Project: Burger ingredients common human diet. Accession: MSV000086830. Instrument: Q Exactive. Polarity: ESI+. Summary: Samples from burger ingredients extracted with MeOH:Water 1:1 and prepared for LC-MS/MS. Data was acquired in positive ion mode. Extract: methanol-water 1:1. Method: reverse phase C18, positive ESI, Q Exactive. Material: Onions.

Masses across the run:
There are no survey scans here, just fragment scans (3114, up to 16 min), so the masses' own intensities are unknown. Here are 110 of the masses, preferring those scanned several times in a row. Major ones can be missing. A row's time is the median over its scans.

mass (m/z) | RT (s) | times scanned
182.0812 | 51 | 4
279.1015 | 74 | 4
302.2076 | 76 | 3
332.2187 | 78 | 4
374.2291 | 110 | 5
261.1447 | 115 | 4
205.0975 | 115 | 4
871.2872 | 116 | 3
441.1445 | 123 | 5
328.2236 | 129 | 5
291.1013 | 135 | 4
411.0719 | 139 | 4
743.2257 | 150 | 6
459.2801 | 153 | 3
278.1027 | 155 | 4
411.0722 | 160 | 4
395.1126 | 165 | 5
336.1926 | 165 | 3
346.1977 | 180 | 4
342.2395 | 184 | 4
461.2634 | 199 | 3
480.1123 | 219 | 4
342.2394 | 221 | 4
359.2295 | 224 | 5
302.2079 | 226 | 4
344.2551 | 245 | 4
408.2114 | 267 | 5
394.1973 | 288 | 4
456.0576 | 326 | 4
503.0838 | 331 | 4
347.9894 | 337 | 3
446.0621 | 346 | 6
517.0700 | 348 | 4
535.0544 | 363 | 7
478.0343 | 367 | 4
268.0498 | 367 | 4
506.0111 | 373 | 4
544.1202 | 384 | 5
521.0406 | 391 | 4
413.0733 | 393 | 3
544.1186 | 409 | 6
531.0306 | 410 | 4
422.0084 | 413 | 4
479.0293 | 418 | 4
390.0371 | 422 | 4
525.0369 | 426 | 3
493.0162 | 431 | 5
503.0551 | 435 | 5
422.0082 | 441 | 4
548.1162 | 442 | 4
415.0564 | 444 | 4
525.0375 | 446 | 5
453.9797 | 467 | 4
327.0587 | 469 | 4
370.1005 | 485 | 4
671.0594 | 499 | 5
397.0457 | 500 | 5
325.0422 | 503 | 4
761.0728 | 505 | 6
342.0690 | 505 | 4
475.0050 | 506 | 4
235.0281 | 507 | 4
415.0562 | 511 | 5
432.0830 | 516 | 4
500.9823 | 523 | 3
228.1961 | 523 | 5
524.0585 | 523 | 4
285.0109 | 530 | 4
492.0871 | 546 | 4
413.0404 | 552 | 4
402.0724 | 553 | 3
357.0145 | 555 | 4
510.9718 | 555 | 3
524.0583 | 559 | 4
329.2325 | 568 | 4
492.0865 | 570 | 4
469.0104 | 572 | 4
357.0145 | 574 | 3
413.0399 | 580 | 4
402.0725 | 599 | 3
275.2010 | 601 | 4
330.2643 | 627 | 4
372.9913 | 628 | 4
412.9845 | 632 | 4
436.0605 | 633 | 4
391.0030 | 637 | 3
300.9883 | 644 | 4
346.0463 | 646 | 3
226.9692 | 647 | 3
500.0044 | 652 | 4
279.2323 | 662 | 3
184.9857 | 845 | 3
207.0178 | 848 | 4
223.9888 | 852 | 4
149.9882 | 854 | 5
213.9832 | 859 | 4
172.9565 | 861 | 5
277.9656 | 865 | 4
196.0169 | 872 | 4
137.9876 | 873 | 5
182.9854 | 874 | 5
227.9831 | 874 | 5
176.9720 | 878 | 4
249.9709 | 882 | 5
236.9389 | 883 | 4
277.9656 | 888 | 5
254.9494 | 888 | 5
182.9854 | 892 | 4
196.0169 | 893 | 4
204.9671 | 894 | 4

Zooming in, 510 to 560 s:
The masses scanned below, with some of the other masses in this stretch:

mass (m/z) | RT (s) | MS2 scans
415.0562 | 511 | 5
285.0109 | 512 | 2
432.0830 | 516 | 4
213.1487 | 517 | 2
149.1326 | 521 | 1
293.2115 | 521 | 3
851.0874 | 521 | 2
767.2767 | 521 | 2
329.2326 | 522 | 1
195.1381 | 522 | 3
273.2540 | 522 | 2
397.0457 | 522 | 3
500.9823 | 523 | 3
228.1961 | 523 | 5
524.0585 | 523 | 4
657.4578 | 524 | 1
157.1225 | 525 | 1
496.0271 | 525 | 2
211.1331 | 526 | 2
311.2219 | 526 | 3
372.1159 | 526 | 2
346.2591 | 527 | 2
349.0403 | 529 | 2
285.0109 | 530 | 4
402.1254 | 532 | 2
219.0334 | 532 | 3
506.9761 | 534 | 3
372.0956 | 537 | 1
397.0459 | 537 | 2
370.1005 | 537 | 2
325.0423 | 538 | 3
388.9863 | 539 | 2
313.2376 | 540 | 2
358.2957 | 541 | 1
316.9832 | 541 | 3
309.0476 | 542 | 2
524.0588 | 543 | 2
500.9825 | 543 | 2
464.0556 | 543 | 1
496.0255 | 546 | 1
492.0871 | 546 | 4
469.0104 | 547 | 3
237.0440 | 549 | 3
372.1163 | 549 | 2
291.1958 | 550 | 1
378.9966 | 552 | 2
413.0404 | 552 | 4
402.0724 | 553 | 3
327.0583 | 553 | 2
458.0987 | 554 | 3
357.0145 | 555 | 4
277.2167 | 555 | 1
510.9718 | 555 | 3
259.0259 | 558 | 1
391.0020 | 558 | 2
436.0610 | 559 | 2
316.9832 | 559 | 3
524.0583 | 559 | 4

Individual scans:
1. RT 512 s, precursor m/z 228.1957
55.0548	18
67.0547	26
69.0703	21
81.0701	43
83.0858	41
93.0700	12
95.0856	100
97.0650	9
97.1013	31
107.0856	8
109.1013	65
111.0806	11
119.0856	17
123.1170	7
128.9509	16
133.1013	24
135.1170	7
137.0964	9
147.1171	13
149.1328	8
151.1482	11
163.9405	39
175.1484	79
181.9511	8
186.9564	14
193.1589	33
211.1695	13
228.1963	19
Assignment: Ion formula C13H26NO2+; adduct and structure open. Confidence 1.00. Likely class: Fatty Acyls.
Annotated peaks:
- 55.0548 C4H7+
- 67.0547 C5H7+
- 69.0703 C5H9+
- 81.0701 C6H9+
- 83.0858 C6H11+
- 93.0700 C7H9+
- 95.0856 C7H11+
- 97.0650 C6H9O+
- 97.1013 C7H13+
- 107.0856 C8H11+
- 109.1013 C8H13+
- 111.0806 C7H11O+
- 119.0856 C9H11+
- 123.1170 C9H15+
- 133.1013 C10H13+
- 135.1170 C10H15+
- 147.1171 C11H15+
- 149.1328 C11H17+
- 151.1482 C11H19+
- 175.1484 C13H19+
- 193.1589 C13H21O+
- 211.1695 C13H23O2+
- 228.1963 C13H26NO2+ (precursor)

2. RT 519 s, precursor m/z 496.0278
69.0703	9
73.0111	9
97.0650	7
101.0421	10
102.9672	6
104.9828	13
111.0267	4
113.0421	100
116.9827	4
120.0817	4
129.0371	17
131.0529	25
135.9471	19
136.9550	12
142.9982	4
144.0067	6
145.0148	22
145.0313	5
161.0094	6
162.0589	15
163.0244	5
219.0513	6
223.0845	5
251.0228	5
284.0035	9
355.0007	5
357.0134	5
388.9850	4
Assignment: By mass alone: 97.0650 C6H9O+, 69.0703 C5H9+.

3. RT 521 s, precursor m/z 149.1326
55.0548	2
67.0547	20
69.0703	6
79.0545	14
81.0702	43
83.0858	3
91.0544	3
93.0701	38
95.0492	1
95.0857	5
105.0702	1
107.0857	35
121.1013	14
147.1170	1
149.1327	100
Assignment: Ion formula C11H17+; adduct and structure open. Confidence 1.00.
Annotated peaks:
- 55.0548 C4H7+
- 67.0547 C5H7+
- 69.0703 C5H9+
- 79.0545 C6H7+
- 81.0702 C6H9+
- 83.0858 C6H11+
- 91.0544 C7H7+
- 93.0701 C7H9+
- 95.0857 C7H11+
- 107.0857 C8H11+
- 121.1013 C9H13+
- 149.1327 C11H17+ (precursor)

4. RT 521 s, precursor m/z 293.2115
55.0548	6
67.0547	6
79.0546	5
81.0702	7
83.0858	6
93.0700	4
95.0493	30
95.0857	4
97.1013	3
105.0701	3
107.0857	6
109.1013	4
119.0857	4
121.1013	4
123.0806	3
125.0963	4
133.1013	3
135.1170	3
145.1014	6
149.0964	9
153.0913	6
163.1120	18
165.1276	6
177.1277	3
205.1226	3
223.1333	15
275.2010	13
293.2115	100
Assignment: Ion formula C18H29O3+; adduct and structure open. Confidence 1.00.
Annotated peaks:
- 55.0548 C4H7+
- 67.0547 C5H7+
- 79.0546 C6H7+
- 81.0702 C6H9+
- 83.0858 C6H11+
- 93.0700 C7H9+
- 95.0493 C6H7O+
- 95.0857 C7H11+
- 97.1013 C7H13+
- 105.0701 C8H9+
- 107.0857 C8H11+
- 109.1013 C8H13+
- 119.0857 C9H11+
- 121.1013 C9H13+
- 123.0806 C8H11O+
- 125.0963 C8H13O+
- 133.1013 C10H13+
- 135.1170 C10H15+
- 145.1014 C11H13+
- 149.0964 C10H13O+
- 153.0913 C9H13O2+
- 163.1120 C11H15O+
- 165.1276 C11H17O+
- 177.1277 C12H17O+
- 205.1226 C13H17O2+
- 223.1333 C13H19O3+
- 275.2010 C18H27O2+
- 293.2115 C18H29O3+ (precursor)

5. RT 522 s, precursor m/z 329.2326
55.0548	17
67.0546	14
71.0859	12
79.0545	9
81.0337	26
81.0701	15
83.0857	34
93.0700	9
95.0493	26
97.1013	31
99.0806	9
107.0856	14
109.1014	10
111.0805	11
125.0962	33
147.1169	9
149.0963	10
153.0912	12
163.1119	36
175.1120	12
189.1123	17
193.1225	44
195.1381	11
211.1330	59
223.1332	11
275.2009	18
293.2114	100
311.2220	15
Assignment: Ion C18H33O5+, likely [M+H]+ of C18H32O5; structure open. Confidence 0.81.
Annotated peaks:
- 55.0548 C4H7+
- 67.0546 C5H7+
- 71.0859 C5H11+
- 79.0545 C6H7+
- 81.0337 C5H5O+
- 81.0701 C6H9+
- 83.0857 C6H11+
- 93.0700 C7H9+
- 95.0493 C6H7O+
- 97.1013 C7H13+
- 99.0806 C6H11O+
- 107.0856 C8H11+
- 109.1014 C8H13+
- 111.0805 C7H11O+
- 125.0962 C8H13O+
- 147.1169 C11H15+
- 149.0963 C10H13O+
- 153.0912 C9H13O2+
- 163.1119 C11H15O+
- 175.1120 C12H15O+
- 189.1123 C9H17O4+
- 195.1381 C12H19O2+
- 211.1330 C12H19O3+
- 275.2009 C18H27O2+
- 293.2114 C18H29O3+
- 311.2220 C18H31O4+

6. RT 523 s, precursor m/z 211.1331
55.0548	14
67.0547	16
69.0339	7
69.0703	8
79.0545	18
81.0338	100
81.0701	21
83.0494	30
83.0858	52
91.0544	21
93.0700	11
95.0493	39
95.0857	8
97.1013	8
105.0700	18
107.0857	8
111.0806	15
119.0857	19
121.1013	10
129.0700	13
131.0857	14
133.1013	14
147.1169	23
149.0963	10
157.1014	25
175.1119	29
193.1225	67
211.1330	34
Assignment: Ion formula C12H19O3+; adduct and structure open. Confidence 1.00.
Annotated peaks:
- 55.0548 C4H7+
- 67.0547 C5H7+
- 69.0339 C4H5O+
- 69.0703 C5H9+
- 79.0545 C6H7+
- 81.0338 C5H5O+
- 81.0701 C6H9+
- 83.0494 C5H7O+
- 83.0858 C6H11+
- 91.0544 C7H7+
- 93.0700 C7H9+
- 95.0493 C6H7O+
- 95.0857 C7H11+
- 97.1013 C7H13+
- 105.0700 C8H9+
- 107.0857 C8H11+
- 111.0806 C7H11O+
- 119.0857 C9H11+
- 121.1013 C9H13+
- 129.0700 C10H9+
- 131.0857 C10H11+
- 133.1013 C10H13+
- 147.1169 C11H15+
- 149.0963 C10H13O+
- 157.1014 C12H13+
- 175.1119 C12H15O+
- 193.1225 C12H17O2+
- 211.1330 C12H19O3+ (precursor)

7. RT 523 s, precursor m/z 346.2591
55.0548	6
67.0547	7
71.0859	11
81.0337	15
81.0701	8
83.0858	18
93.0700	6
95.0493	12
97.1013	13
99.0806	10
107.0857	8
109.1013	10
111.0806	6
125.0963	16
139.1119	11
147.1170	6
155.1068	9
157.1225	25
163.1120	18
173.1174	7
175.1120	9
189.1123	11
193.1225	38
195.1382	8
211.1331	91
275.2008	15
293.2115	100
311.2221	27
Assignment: Ion C18H36NO5+, likely [M+NH4]+ of C18H32O5; structure open. Confidence 0.98.
Annotated peaks:
- 55.0548 C4H7+
- 67.0547 C5H7+
- 71.0859 C5H11+
- 81.0337 C5H5O+
- 81.0701 C6H9+
- 83.0858 C6H11+
- 93.0700 C7H9+
- 95.0493 C6H7O+
- 97.1013 C7H13+
- 99.0806 C6H11O+
- 107.0857 C8H11+
- 109.1013 C8H13+
- 111.0806 C7H11O+
- 125.0963 C8H13O+
- 139.1119 C9H15O+
- 147.1170 C11H15+
- 155.1068 C9H15O2+
- 157.1225 C9H17O2+
- 163.1120 C11H15O+
- 173.1174 C9H17O3+
- 175.1120 C12H15O+
- 189.1123 C9H17O4+
- 275.2008 C18H27O2+
- 293.2115 C18H29O3+
- 311.2221 C18H31O4+

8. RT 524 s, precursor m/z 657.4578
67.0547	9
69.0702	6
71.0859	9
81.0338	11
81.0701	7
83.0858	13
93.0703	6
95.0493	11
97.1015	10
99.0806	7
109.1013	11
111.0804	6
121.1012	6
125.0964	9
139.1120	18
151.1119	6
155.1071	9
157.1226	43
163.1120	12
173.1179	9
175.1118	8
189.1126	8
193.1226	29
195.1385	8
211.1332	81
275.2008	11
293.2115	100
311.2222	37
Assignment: Comes out with scan 5, and together they fit one molecule, C18H32O5, as [M+H]+ there and [2M+H]+ here. The ion is then C36H65O10+.
Annotated peaks:
- 67.0547 C5H7+
- 69.0702 C5H9+
- 71.0859 C5H11+
- 81.0338 C5H5O+
- 81.0701 C6H9+
- 83.0858 C6H11+
- 93.0703 C7H9+
- 95.0493 C6H7O+
- 97.1015 C7H13+
- 99.0806 C6H11O+
- 109.1013 C8H13+
- 111.0804 C7H11O+
- 121.1012 C9H13+
- 125.0964 C8H13O+
- 139.1120 C9H15O+
- 151.1119 C10H15O+
- 155.1071 C9H15O2+
- 157.1226 C9H17O2+
- 163.1120 C11H15O+
- 173.1179 C9H17O3+
- 175.1118 C12H15O+
- 189.1126 C9H17O4+
- 193.1226 C12H17O2+
- 195.1385 C12H19O2+
- 211.1332 C12H19O3+
- 275.2008 C18H27O2+
- 293.2115 C18H29O3+
- 311.2222 C18H31O4+

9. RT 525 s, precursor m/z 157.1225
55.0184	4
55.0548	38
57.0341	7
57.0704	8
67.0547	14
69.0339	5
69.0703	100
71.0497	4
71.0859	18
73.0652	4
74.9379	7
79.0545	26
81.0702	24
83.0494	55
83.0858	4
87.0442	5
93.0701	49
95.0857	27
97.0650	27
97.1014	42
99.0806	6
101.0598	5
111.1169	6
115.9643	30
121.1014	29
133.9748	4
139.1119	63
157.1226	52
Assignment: Ion formula C9H17O2+; adduct and structure open. Confidence 1.00. Likely class: Lactones.
Annotated peaks:
- 55.0184 C3H3O+
- 55.0548 C4H7+
- 57.0341 C3H5O+
- 57.0704 C4H9+
- 67.0547 C5H7+
- 69.0339 C4H5O+
- 69.0703 C5H9+
- 71.0497 C4H7O+
- 71.0859 C5H11+
- 73.0652 C4H9O+
- 79.0545 C6H7+
- 81.0702 C6H9+
- 83.0494 C5H7O+
- 87.0442 C4H7O2+
- 93.0701 C7H9+
- 95.0857 C7H11+
- 97.0650 C6H9O+
- 97.1014 C7H13+
- 99.0806 C6H11O+
- 101.0598 C5H9O2+
- 111.1169 C8H15+
- 121.1014 C9H13+
- 139.1119 C9H15O+
- 157.1226 C9H17O2+ (precursor)

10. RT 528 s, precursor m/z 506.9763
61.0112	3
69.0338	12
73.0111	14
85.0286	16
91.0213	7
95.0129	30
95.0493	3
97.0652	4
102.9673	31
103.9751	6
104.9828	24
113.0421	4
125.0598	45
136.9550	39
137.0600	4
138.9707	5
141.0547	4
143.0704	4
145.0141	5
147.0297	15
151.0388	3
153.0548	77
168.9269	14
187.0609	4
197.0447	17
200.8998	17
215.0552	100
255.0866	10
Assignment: By mass alone: 153.0548 C8H9O3+, 125.0598 C7H9O2+, 95.0129 C5H3O2+, 85.0286 C4H5O2+, 69.0338 C4H5O+.

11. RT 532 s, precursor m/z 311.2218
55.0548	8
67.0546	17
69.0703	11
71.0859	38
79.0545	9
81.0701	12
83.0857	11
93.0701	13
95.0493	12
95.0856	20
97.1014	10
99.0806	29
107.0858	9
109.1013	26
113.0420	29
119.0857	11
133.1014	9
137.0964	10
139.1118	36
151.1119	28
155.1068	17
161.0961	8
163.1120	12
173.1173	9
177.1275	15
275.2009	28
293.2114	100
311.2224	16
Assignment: Ion formula C18H31O4+; adduct and structure open. Confidence 1.00.
Annotated peaks:
- 55.0548 C4H7+
- 67.0546 C5H7+
- 69.0703 C5H9+
- 71.0859 C5H11+
- 79.0545 C6H7+
- 81.0701 C6H9+
- 83.0857 C6H11+
- 93.0701 C7H9+
- 95.0493 C6H7O+
- 95.0856 C7H11+
- 97.1014 C7H13+
- 99.0806 C6H11O+
- 107.0858 C8H11+
- 109.1013 C8H13+
- 119.0857 C9H11+
- 133.1014 C10H13+
- 137.0964 C9H13O+
- 139.1118 C9H15O+
- 151.1119 C10H15O+
- 155.1068 C9H15O2+
- 161.0961 C11H13O+
- 163.1120 C11H15O+
- 173.1173 C9H17O3+
- 177.1275 C12H17O+
- 275.2009 C18H27O2+
- 293.2114 C18H29O3+
- 311.2224 C18H31O4+ (precursor)

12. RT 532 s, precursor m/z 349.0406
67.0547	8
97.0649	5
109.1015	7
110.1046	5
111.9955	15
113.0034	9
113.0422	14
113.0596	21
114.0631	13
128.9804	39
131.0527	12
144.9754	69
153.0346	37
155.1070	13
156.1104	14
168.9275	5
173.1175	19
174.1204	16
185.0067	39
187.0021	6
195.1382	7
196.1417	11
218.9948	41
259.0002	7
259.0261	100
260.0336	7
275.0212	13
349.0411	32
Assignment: By mass alone: 113.0596 C6H9O2+, 109.1015 C8H13+, 97.0649 C6H9O+, 67.0547 C5H7+.

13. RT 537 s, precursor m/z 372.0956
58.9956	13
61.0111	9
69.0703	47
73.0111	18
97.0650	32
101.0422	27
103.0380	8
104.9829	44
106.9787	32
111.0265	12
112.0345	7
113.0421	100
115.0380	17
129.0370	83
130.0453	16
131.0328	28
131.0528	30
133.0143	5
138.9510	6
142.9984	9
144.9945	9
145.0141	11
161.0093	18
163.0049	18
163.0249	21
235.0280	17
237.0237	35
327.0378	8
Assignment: By mass alone: 97.0650 C6H9O+, 69.0703 C5H9+.

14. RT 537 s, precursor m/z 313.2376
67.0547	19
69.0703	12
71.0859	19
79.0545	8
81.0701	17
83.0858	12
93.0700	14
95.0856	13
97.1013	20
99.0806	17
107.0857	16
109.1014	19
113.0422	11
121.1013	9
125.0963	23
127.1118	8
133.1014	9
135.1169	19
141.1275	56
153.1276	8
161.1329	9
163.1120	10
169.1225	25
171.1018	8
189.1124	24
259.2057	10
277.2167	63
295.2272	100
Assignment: Ion formula C18H33O4+; adduct and structure open. Confidence 1.00.
Annotated peaks:
- 67.0547 C5H7+
- 69.0703 C5H9+
- 71.0859 C5H11+
- 79.0545 C6H7+
- 81.0701 C6H9+
- 83.0858 C6H11+
- 93.0700 C7H9+
- 95.0856 C7H11+
- 97.1013 C7H13+
- 99.0806 C6H11O+
- 107.0857 C8H11+
- 109.1014 C8H13+
- 121.1013 C9H13+
- 125.0963 C8H13O+
- 127.1118 C8H15O+
- 133.1014 C10H13+
- 135.1169 C10H15+
- 141.1275 C9H17O+
- 153.1276 C10H17O+
- 161.1329 C12H17+
- 163.1120 C11H15O+
- 169.1225 C10H17O2+
- 171.1018 C9H15O3+
- 189.1124 C9H17O4+
- 259.2057 C18H27O+
- 277.2167 C18H29O2+
- 295.2272 C18H31O3+

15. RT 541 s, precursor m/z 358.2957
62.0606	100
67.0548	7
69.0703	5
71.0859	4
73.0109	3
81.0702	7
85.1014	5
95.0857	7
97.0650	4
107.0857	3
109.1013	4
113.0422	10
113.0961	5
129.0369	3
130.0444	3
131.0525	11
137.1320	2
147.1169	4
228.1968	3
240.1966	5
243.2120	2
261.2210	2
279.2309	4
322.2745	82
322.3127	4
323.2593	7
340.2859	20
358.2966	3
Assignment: Ion formula C20H40NO4+; adduct and structure open. Confidence 0.99. Likely class: Organonitrogen compounds.
Annotated peaks:
- 62.0606 C2H8NO+
- 67.0548 C5H7+
- 69.0703 C5H9+
- 71.0859 C5H11+
- 81.0702 C6H9+
- 85.1014 C6H13+
- 95.0857 C7H11+
- 113.0961 C7H13O+
- 147.1169 C11H15+
- 240.1966 C14H26NO2+
- 322.2745 C20H36NO2+
- 323.2593 C20H35O3+
- 340.2859 C20H38NO3+
- 358.2966 C20H40NO4+ (precursor)

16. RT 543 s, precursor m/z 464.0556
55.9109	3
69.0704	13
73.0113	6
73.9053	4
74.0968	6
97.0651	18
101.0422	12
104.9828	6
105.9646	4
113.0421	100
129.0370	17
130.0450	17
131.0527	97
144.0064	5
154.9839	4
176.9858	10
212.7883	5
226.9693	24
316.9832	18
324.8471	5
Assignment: By mass alone: 97.0651 C6H9O+, 74.0968 C4H12N+, 69.0704 C5H9+.

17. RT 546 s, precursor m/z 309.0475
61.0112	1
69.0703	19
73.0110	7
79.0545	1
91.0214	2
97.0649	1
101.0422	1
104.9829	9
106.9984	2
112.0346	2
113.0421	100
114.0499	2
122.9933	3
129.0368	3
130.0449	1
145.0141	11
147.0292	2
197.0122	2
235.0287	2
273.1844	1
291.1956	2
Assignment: Formula candidates: C12H13N4O2S2+ 0.38. By mass alone: 69.0703 C5H9+.

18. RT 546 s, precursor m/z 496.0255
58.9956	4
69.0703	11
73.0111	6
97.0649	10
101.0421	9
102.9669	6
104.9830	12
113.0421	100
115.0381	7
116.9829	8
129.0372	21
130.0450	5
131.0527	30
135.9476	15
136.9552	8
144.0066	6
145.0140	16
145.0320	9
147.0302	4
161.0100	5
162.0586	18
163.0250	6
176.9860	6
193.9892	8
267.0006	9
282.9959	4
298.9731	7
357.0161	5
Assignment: By mass alone: 97.0649 C6H9O+, 69.0703 C5H9+.

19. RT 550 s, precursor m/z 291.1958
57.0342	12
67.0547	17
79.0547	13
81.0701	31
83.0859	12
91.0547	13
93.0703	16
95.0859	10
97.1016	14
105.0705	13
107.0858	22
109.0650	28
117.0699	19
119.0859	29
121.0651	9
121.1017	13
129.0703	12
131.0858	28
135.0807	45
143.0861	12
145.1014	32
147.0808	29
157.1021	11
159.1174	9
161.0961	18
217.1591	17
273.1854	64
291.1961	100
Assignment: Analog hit: FA 18:2;O3 | [M+H-2H2O]+ | delta -2.0157 | -H2. That gives C18H27O3+. The formula is firmer than the structure.
Annotated peaks:
- 67.0547 C5H7+
- 79.0547 C6H7+
- 81.0701 C6H9+
- 83.0859 C6H11+
- 91.0547 C7H7+
- 93.0703 C7H9+
- 95.0859 C7H11+
- 97.1016 C7H13+
- 105.0705 C8H9+
- 107.0858 C8H11+
- 109.0650 C7H9O+
- 117.0699 C9H9+
- 119.0859 C9H11+
- 121.0651 C8H9O+
- 121.1017 C9H13+
- 129.0703 C10H9+
- 131.0858 C10H11+
- 135.0807 C9H11O+
- 143.0861 C11H11+
- 145.1014 C11H13+
- 147.0808 C10H11O+
- 157.1021 C12H13+
- 159.1174 C12H15+
- 161.0961 C11H13O+
- 273.1854 C18H25O2+
- 291.1961 C18H27O3+ (precursor)

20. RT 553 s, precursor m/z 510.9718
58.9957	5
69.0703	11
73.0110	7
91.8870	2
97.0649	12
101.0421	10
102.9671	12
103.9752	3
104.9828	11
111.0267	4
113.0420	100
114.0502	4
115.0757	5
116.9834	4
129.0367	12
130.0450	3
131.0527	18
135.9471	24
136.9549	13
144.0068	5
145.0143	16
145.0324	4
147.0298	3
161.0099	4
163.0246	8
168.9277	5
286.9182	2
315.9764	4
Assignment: By mass alone: 115.0757 C6H11O2+, 97.0649 C6H9O+, 69.0703 C5H9+.

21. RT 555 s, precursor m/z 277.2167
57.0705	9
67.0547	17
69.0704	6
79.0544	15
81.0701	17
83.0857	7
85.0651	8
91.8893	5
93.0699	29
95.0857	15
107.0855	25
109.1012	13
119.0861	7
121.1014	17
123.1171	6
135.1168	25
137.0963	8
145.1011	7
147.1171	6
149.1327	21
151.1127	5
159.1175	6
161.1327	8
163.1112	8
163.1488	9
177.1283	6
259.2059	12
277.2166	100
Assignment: Ion formula C18H29O2+; adduct and structure open. Confidence 1.00.
Annotated peaks:
- 57.0705 C4H9+
- 67.0547 C5H7+
- 69.0704 C5H9+
- 79.0544 C6H7+
- 81.0701 C6H9+
- 83.0857 C6H11+
- 85.0651 C5H9O+
- 93.0699 C7H9+
- 95.0857 C7H11+
- 107.0855 C8H11+
- 109.1012 C8H13+
- 119.0861 C9H11+
- 121.1014 C9H13+
- 123.1171 C9H15+
- 135.1168 C10H15+
- 137.0963 C9H13O+
- 145.1011 C11H13+
- 147.1171 C11H15+
- 149.1327 C11H17+
- 151.1127 C10H15O+
- 159.1175 C12H15+
- 161.1327 C12H17+
- 163.1112 C11H15O+
- 163.1488 C12H19+
- 177.1283 C12H17O+
- 259.2059 C18H27O+
- 277.2166 C18H29O2+ (precursor)

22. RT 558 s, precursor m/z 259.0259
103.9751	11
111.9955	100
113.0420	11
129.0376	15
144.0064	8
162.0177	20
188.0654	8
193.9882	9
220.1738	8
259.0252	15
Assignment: Ion formula probably C9H16NaOS3+. Another ion of the same compound would help confirm this. Confidence 0.85.
Annotated peaks:
- 113.0420 C6H9S+
- 129.0376 C6H9OS+
- 259.0252 C9H16NaOS3+ (precursor)

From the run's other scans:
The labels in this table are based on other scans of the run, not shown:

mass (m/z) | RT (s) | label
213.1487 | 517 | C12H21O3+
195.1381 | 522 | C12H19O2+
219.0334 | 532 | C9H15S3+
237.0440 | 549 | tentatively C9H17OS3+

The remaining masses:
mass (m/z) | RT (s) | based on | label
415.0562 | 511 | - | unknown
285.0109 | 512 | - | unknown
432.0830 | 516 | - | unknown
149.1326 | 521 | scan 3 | C11H17+
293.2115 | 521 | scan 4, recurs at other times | C18H29O3+ (perhaps background, or a peak's tail)
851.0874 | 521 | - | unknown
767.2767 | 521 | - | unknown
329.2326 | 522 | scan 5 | probably C18H32O5 [M+H]+
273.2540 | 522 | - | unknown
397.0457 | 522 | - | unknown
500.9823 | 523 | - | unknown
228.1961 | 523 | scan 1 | C13H26NO2+
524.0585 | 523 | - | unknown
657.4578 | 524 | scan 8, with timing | probably [2M+H]+ of the molecule that gives 329.2326 (C18H32O5)
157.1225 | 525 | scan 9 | C9H17O2+
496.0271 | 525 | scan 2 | unknown
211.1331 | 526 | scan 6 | C12H19O3+
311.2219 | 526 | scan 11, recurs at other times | C18H31O4+ (perhaps background, or a peak's tail)
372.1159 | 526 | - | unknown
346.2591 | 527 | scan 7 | probably C18H32O5 [M+NH4]+
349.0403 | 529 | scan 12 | unknown
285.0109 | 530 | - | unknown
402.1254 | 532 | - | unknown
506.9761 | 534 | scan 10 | unknown
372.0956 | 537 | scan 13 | unknown
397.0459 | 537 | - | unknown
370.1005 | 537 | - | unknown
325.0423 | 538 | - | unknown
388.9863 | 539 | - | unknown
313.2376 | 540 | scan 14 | C18H33O4+
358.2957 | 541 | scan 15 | C20H40NO4+
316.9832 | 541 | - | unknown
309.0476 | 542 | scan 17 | unknown
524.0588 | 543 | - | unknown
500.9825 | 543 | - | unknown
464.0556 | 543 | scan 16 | unknown
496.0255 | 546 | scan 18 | unknown
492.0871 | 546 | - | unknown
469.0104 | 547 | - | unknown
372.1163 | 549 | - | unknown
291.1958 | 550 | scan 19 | C18H27O3+
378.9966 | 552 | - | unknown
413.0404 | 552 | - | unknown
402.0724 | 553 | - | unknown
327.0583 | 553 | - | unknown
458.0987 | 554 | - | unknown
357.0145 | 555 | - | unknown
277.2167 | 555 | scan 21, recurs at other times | C18H29O2+ (perhaps background, or a peak's tail)
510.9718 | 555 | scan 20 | unknown
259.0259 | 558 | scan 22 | tentatively C9H16NaOS3+
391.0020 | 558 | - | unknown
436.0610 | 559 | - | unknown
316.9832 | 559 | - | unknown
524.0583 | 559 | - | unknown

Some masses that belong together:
- At 522 s, 2 masses probably come from one molecule, C18H32O5: 329.2326 [M+H]+ and 657.4578 [2M+H]+.